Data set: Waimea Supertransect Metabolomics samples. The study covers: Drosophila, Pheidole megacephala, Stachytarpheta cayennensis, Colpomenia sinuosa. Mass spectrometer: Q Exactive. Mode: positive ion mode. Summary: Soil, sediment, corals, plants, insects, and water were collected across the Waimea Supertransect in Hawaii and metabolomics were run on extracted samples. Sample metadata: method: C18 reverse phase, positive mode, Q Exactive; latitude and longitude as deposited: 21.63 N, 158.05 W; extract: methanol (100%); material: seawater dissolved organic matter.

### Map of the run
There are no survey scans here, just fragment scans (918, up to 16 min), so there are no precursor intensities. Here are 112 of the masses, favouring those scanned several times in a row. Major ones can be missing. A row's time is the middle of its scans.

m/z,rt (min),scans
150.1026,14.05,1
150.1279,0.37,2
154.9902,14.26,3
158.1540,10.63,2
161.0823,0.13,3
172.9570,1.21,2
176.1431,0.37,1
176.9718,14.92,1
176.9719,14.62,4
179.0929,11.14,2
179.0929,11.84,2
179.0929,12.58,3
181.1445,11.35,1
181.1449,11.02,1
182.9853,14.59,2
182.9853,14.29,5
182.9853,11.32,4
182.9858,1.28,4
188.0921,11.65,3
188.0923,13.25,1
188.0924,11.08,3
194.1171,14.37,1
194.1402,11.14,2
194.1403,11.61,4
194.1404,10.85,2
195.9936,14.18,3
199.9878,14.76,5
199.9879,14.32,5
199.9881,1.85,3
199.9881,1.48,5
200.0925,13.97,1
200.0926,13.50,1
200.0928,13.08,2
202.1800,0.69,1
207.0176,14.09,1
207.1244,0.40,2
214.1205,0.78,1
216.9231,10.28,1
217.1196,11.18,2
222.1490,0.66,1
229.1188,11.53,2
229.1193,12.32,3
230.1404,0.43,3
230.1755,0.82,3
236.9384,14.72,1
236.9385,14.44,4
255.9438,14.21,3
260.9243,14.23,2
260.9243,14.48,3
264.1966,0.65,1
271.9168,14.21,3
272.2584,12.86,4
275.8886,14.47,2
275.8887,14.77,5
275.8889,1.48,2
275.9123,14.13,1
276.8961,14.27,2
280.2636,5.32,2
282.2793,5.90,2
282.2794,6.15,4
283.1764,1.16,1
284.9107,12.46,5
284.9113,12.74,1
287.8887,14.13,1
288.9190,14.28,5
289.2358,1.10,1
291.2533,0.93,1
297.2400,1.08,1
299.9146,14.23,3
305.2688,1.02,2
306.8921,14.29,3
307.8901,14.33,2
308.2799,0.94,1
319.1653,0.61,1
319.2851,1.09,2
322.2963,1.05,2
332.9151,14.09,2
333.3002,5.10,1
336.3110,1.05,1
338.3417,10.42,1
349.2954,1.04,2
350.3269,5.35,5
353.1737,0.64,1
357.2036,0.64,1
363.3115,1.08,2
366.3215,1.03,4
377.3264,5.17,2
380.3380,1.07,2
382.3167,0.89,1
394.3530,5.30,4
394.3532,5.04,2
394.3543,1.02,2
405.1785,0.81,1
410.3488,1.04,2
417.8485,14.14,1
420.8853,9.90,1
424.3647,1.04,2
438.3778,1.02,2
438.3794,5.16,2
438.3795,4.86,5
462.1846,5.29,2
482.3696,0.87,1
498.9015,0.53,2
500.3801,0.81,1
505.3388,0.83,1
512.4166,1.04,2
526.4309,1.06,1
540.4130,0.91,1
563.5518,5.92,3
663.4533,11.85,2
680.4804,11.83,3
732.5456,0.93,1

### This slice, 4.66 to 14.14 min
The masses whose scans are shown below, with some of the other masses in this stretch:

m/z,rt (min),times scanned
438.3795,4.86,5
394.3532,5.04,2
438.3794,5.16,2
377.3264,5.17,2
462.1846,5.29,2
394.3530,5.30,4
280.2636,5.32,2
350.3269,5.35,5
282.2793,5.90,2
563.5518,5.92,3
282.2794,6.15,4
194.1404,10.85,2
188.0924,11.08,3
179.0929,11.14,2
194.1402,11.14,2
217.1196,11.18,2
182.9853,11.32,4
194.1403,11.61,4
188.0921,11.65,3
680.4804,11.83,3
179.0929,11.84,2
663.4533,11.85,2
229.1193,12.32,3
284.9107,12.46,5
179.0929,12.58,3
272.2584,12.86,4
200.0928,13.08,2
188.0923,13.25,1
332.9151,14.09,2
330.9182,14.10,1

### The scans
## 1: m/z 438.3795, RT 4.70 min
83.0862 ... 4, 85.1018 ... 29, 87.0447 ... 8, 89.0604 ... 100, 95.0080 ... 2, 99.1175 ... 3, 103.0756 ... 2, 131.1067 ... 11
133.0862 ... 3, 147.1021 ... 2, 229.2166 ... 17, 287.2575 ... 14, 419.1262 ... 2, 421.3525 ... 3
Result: Likely formula C23H48O6 ([M+NH4]+, ion C23H52NO6+). (p = 0.94). Class: Organooxygen compounds.
Assigned peaks:
- 85.1018 C6H13+
- 87.0447 C4H7O2+
- 131.1067 C7H15O2+
- 229.2166 C14H29O2+

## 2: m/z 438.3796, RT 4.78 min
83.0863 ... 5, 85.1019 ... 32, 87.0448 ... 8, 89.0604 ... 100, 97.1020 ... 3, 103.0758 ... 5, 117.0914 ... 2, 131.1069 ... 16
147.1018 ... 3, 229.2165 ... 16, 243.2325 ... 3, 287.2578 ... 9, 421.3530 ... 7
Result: Likely formula C23H48O6 ([M+NH4]+, ion C23H52NO6+). (p = 0.95).
Assigned peaks:
- 83.0863 C6H11+
- 85.1019 C6H13+
- 87.0448 C4H7O2+
- 103.0758 C5H11O2+
- 131.1069 C7H15O2+
- 229.2165 C14H29O2+
- 421.3530 C23H49O6+ (loss of NH3)

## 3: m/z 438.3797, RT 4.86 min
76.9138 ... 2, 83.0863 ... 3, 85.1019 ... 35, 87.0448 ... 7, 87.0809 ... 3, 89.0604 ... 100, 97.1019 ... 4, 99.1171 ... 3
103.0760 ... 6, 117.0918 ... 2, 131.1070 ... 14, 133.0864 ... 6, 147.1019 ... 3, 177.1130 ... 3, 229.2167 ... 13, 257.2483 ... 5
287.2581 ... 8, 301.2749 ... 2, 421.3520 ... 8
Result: Likely formula C23H48O6 ([M+NH4]+, ion C23H52NO6+). (p = 0.95).
Assigned peaks:
- 85.1019 C6H13+
- 87.0448 C4H7O2+
- 103.0760 C5H11O2+
- 131.1070 C7H15O2+
- 229.2167 C14H29O2+
- 421.3520 C23H49O6+ (loss of NH3)

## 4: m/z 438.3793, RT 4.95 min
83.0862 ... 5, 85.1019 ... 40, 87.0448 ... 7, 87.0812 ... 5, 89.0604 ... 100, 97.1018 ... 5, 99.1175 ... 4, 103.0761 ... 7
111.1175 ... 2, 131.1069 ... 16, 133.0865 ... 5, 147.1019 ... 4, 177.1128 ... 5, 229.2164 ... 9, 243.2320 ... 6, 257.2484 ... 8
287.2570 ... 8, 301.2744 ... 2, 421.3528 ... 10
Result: Likely formula C23H48O6 ([M+NH4]+, ion C23H52NO6+). (p = 0.94).
Assigned peaks:
- 83.0862 C6H11+
- 85.1019 C6H13+
- 87.0448 C4H7O2+
- 87.0812 C5H11O+
- 97.1018 C7H13+
- 99.1175 C7H15+
- 103.0761 C5H11O2+
- 131.1069 C7H15O2+
- 147.1019 C7H15O3+
- 229.2164 C14H29O2+
- 421.3528 C23H49O6+ (loss of NH3)

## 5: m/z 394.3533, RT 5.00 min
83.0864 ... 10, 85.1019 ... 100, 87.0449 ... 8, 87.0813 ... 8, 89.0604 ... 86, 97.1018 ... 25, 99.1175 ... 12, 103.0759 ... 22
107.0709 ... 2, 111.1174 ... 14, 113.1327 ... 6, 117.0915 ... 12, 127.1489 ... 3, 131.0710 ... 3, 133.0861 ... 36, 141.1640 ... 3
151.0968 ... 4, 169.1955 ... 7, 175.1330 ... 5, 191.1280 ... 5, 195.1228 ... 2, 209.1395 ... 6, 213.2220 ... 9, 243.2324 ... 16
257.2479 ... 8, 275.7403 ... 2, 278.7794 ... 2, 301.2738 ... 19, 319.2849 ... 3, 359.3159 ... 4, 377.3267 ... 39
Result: Likely formula C21H44O5 ([M+NH4]+, ion C21H48NO5+). (p = 0.97).
Assigned peaks:
- 83.0864 C6H11+
- 85.1019 C6H13+
- 87.0449 C4H7O2+
- 87.0813 C5H11O+
- 97.1018 C7H13+
- 99.1175 C7H15+
- 103.0759 C5H11O2+
- 111.1174 C8H15+
- 113.1327 C8H17+
- 117.0915 C6H13O2+
- 151.0968 C6H15O4+
- 169.1955 C12H25+
- 175.1330 C9H19O3+
- 191.1280 C9H19O4+
- 209.1395 C9H21O5+ (loss of C12H27N)
- 213.2220 C14H29O+
- 301.2738 C18H37O3+
- 377.3267 C21H45O5+ (loss of NH3)
Structure candidates for C21H44O5 [M+NH4]+, most likely first:
- 0.27 2-[2-[2-(2-tridecoxyethoxy)ethoxy]ethoxy]ethanol, CCCCCCCCCCCCCOCCOCCOCCOCCO
- 0.04 CCCCCCCCCCCCOCCCOCCOCCOCCO (in silico)
- 0.69 not listed

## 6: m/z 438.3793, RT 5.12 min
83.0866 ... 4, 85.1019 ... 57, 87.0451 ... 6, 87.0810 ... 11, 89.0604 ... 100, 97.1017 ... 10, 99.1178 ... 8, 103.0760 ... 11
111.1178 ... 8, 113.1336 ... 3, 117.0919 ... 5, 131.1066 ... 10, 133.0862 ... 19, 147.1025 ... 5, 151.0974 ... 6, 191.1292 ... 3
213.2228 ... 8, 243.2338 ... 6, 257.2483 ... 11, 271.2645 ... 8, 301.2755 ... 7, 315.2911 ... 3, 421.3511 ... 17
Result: Likely formula C23H48O6 ([M+NH4]+, ion C23H52NO6+). (p = 0.94). Class: Organooxygen compounds.
Assigned peaks:
- 83.0866 C6H11+
- 85.1019 C6H13+
- 87.0451 C4H7O2+
- 87.0810 C5H11O+
- 97.1017 C7H13+
- 99.1178 C7H15+
- 103.0760 C5H11O2+
- 111.1178 C8H15+
- 117.0919 C6H13O2+
- 131.1066 C7H15O2+
- 147.1025 C7H15O3+
- 151.0974 C6H15O4+
- 213.2228 C14H29O+

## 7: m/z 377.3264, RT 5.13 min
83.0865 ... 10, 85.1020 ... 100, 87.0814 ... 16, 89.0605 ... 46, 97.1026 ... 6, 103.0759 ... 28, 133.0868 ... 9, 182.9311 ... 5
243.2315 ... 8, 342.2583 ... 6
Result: Likely formula C21H44O5 ([M+H]+, ion C21H45O5+). (p = 0.96). Class: Organooxygen compounds.
Assigned peaks:
- 83.0865 C6H11+
- 85.1020 C6H13+
- 87.0814 C5H11O+
- 97.1026 C7H13+
- 103.0759 C5H11O2+

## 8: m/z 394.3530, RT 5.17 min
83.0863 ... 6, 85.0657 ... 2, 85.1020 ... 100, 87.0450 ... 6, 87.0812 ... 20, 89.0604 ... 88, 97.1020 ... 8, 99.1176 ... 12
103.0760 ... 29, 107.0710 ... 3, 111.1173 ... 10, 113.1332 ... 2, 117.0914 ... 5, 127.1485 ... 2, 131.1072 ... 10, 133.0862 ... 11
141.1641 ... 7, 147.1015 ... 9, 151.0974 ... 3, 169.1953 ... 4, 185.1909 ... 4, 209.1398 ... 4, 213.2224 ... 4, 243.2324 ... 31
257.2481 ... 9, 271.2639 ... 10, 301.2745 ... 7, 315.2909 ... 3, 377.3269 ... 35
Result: Likely formula C21H44O5 ([M+NH4]+, ion C21H48NO5+). (p = 0.97).
Assigned peaks:
- 83.0863 C6H11+
- 85.1020 C6H13+
- 87.0450 C4H7O2+
- 87.0812 C5H11O+
- 97.1020 C7H13+
- 99.1176 C7H15+
- 103.0760 C5H11O2+
- 111.1173 C8H15+
- 117.0914 C6H13O2+
- 131.1072 C7H15O2+
- 141.1641 C10H21+
- 147.1015 C7H15O3+
- 213.2224 C14H29O+
- 301.2745 C18H37O3+
- 377.3269 C21H45O5+ (loss of NH3)
Structure candidates for C21H44O5 [M+NH4]+, most likely first:
- 0.27 2-[2-[2-(2-tridecoxyethoxy)ethoxy]ethoxy]ethanol, CCCCCCCCCCCCCOCCOCCOCCOCCO
- 0.04 CCCCCCCCCCCCOCCCOCCOCCOCCO (in silico)
- 0.69 not listed

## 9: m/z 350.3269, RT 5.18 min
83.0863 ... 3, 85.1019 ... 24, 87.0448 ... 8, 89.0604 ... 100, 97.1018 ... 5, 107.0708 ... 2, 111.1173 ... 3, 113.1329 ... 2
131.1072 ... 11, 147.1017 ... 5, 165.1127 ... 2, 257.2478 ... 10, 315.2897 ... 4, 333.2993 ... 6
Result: [M+NH4]+ of C19H40O4; a weak lead is 2-[2-(2-tridecoxyethoxy)ethoxy]ethanol, CCCCCCCCCCCCCOCCOCCOCCO or something close to it. (p = 0.52).
Assigned peaks:
- 85.1019 C6H13+
- 87.0448 C4H7O2+
- 97.1018 C7H13+
- 131.1072 C7H15O2+
- 147.1017 C7H15O3+
- 257.2478 C16H33O2+
Structure candidates for C19H40O4 [M+NH4]+, most likely first:
- 0.29 2-[2-(2-tridecoxyethoxy)ethoxy]ethanol, CCCCCCCCCCCCCOCCOCCOCCO
- 0.05 2-[2-[2-(11-methyldodecoxy)ethoxy]ethoxy]ethanol, CC(C)CCCCCCCCCCOCCOCCOCCO
- 0.03 CCCCCCCCCCCCOCCCOCCOCCO (in silico)
- 0.63 not listed

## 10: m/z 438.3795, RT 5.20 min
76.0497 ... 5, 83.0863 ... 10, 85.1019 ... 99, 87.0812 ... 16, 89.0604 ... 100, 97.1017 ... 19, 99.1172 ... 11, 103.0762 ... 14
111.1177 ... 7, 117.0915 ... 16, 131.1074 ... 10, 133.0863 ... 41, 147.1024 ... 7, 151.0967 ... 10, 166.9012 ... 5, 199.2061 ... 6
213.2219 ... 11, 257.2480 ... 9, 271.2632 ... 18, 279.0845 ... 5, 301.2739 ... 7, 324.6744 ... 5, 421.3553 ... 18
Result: Likely formula C23H48O6 ([M+NH4]+, ion C23H52NO6+). (p = 0.95).
Assigned peaks:
- 83.0863 C6H11+
- 85.1019 C6H13+
- 87.0812 C5H11O+
- 97.1017 C7H13+
- 99.1172 C7H15+
- 103.0762 C5H11O2+
- 111.1177 C8H15+
- 117.0915 C6H13O2+
- 131.1074 C7H15O2+
- 147.1024 C7H15O3+
- 151.0967 C6H15O4+
- 199.2061 C13H27O+
- 213.2219 C14H29O+
- 421.3553 C23H49O6+ (loss of NH3)
Structure candidates for C23H48O6 [M+NH4]+, most likely first:
- 0.17 CCCCCCCCCCOCC(C)OCC(C)OCC(C)OCCOCCO (in silico)
- 0.83 not listed

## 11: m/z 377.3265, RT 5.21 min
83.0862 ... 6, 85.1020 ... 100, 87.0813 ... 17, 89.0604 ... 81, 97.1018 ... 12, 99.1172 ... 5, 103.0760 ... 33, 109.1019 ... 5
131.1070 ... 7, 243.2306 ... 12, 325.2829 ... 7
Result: Likely formula C21H44O5 ([M+H]+, ion C21H45O5+). (p = 0.96).
Assigned peaks:
- 83.0862 C6H11+
- 85.1020 C6H13+
- 87.0813 C5H11O+
- 97.1018 C7H13+
- 99.1172 C7H15+
- 103.0760 C5H11O2+
- 109.1019 C8H13+
- 131.1070 C7H15O2+

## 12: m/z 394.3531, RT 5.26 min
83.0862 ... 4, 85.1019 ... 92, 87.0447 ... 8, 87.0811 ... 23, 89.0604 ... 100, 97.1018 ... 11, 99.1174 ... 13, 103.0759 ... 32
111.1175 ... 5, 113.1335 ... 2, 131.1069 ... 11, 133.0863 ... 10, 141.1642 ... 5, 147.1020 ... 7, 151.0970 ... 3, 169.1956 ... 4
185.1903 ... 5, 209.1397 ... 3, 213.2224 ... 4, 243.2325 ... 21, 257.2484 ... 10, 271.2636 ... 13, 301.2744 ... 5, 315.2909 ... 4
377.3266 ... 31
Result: Likely formula C21H44O5 ([M+NH4]+, ion C21H48NO5+). (p = 0.97). Class: Organooxygen compounds.
Assigned peaks:
- 85.1019 C6H13+
- 87.0447 C4H7O2+
- 87.0811 C5H11O+
- 97.1018 C7H13+
- 99.1174 C7H15+
- 103.0759 C5H11O2+
- 111.1175 C8H15+
- 131.1069 C7H15O2+
- 141.1642 C10H21+
- 147.1020 C7H15O3+
- 169.1956 C12H25+
- 185.1903 C12H25O+
- 301.2744 C18H37O3+
- 315.2909 C19H39O3+
- 377.3266 C21H45O5+ (loss of NH3)
Structure candidates for C21H44O5 [M+NH4]+, most likely first:
- 0.27 2-[2-[2-(2-tridecoxyethoxy)ethoxy]ethoxy]ethanol, CCCCCCCCCCCCCOCCOCCOCCOCCO
- 0.04 CCCCCCCCCCCCOCCCOCCOCCOCCO (in silico)
- 0.69 not listed

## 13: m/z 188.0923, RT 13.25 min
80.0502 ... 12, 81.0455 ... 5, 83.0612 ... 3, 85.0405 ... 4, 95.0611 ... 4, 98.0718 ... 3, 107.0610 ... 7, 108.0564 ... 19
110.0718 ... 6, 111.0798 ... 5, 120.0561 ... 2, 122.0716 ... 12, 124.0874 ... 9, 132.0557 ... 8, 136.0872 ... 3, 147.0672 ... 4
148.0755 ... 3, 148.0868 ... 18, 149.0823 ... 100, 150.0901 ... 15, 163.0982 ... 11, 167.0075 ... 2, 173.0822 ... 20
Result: Ion formula probably C9H10N5+. (p = 0.63).
Assigned peaks:
- 80.0502 C5H6N+ (loss of C4H4N4)
- 81.0455 C4H5N2+ (loss of C5H5N3)
- 107.0610 C6H7N2+ (loss of C3H3N3)
- 108.0564 C5H6N3+ (loss of C4H4N2)
- 110.0718 C5H8N3+ (loss of C4H2N2)
- 122.0716 C6H8N3+ (loss of C3H2N2)
- 132.0557 C7H6N3+ (loss of C2H4N2)
- 148.0868 C8H10N3+ (loss of CN2)
- 149.0823 C7H9N4+ (loss of C2HN)

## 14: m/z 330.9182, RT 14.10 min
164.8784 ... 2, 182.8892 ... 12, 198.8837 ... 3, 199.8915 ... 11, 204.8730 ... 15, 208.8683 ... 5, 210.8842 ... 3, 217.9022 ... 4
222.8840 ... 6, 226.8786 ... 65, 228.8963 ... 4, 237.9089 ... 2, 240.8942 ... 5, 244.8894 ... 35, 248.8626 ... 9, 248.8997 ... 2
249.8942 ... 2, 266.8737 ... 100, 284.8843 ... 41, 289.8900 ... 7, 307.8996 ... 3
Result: Reads as inorganic or metal-containing ion. (p = 0.80)

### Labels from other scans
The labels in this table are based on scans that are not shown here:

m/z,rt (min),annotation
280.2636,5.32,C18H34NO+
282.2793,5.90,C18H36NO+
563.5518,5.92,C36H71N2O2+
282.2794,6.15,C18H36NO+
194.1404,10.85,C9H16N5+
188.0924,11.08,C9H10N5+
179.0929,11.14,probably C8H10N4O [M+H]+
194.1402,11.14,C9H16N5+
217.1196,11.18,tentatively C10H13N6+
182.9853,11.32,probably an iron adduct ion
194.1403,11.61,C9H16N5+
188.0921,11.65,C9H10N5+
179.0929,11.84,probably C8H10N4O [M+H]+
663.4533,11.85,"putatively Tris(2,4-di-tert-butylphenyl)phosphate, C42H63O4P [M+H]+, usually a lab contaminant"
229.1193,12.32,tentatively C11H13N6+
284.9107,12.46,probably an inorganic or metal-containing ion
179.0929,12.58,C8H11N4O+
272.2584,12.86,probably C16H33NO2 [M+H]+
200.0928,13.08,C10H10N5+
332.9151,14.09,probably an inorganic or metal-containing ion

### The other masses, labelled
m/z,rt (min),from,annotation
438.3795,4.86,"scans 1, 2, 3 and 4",probably C23H48O6 [M+NH4]+
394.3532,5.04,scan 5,probably C21H44O5 [M+NH4]+
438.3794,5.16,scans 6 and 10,probably C23H48O6 [M+NH4]+
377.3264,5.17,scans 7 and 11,probably C21H44O5 [M+H]+
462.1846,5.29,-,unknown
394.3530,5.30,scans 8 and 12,probably C21H44O5 [M+NH4]+
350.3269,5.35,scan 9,"tentatively 2-[2-(2-tridecoxyethoxy)ethoxy]ethanol or an isomer, C19H40O4 [M+NH4]+, usually a lab contaminant"
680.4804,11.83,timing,"probably [M+NH4]+ of the molecule that gives 663.4533 (putatively Tris(2,4-di-tert-butylphenyl)phosphate), usually a lab contaminant"
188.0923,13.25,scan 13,tentatively C9H10N5+
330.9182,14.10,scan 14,probably an inorganic or metal-containing ion

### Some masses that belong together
- At 11.85 min, 2 masses probably come from one molecule, putatively Tris(2,4-di-tert-butylphenyl)phosphate (C42H63O4P), usually a lab contaminant: 663.4533 [M+H]+ and 680.4804 [M+NH4]+.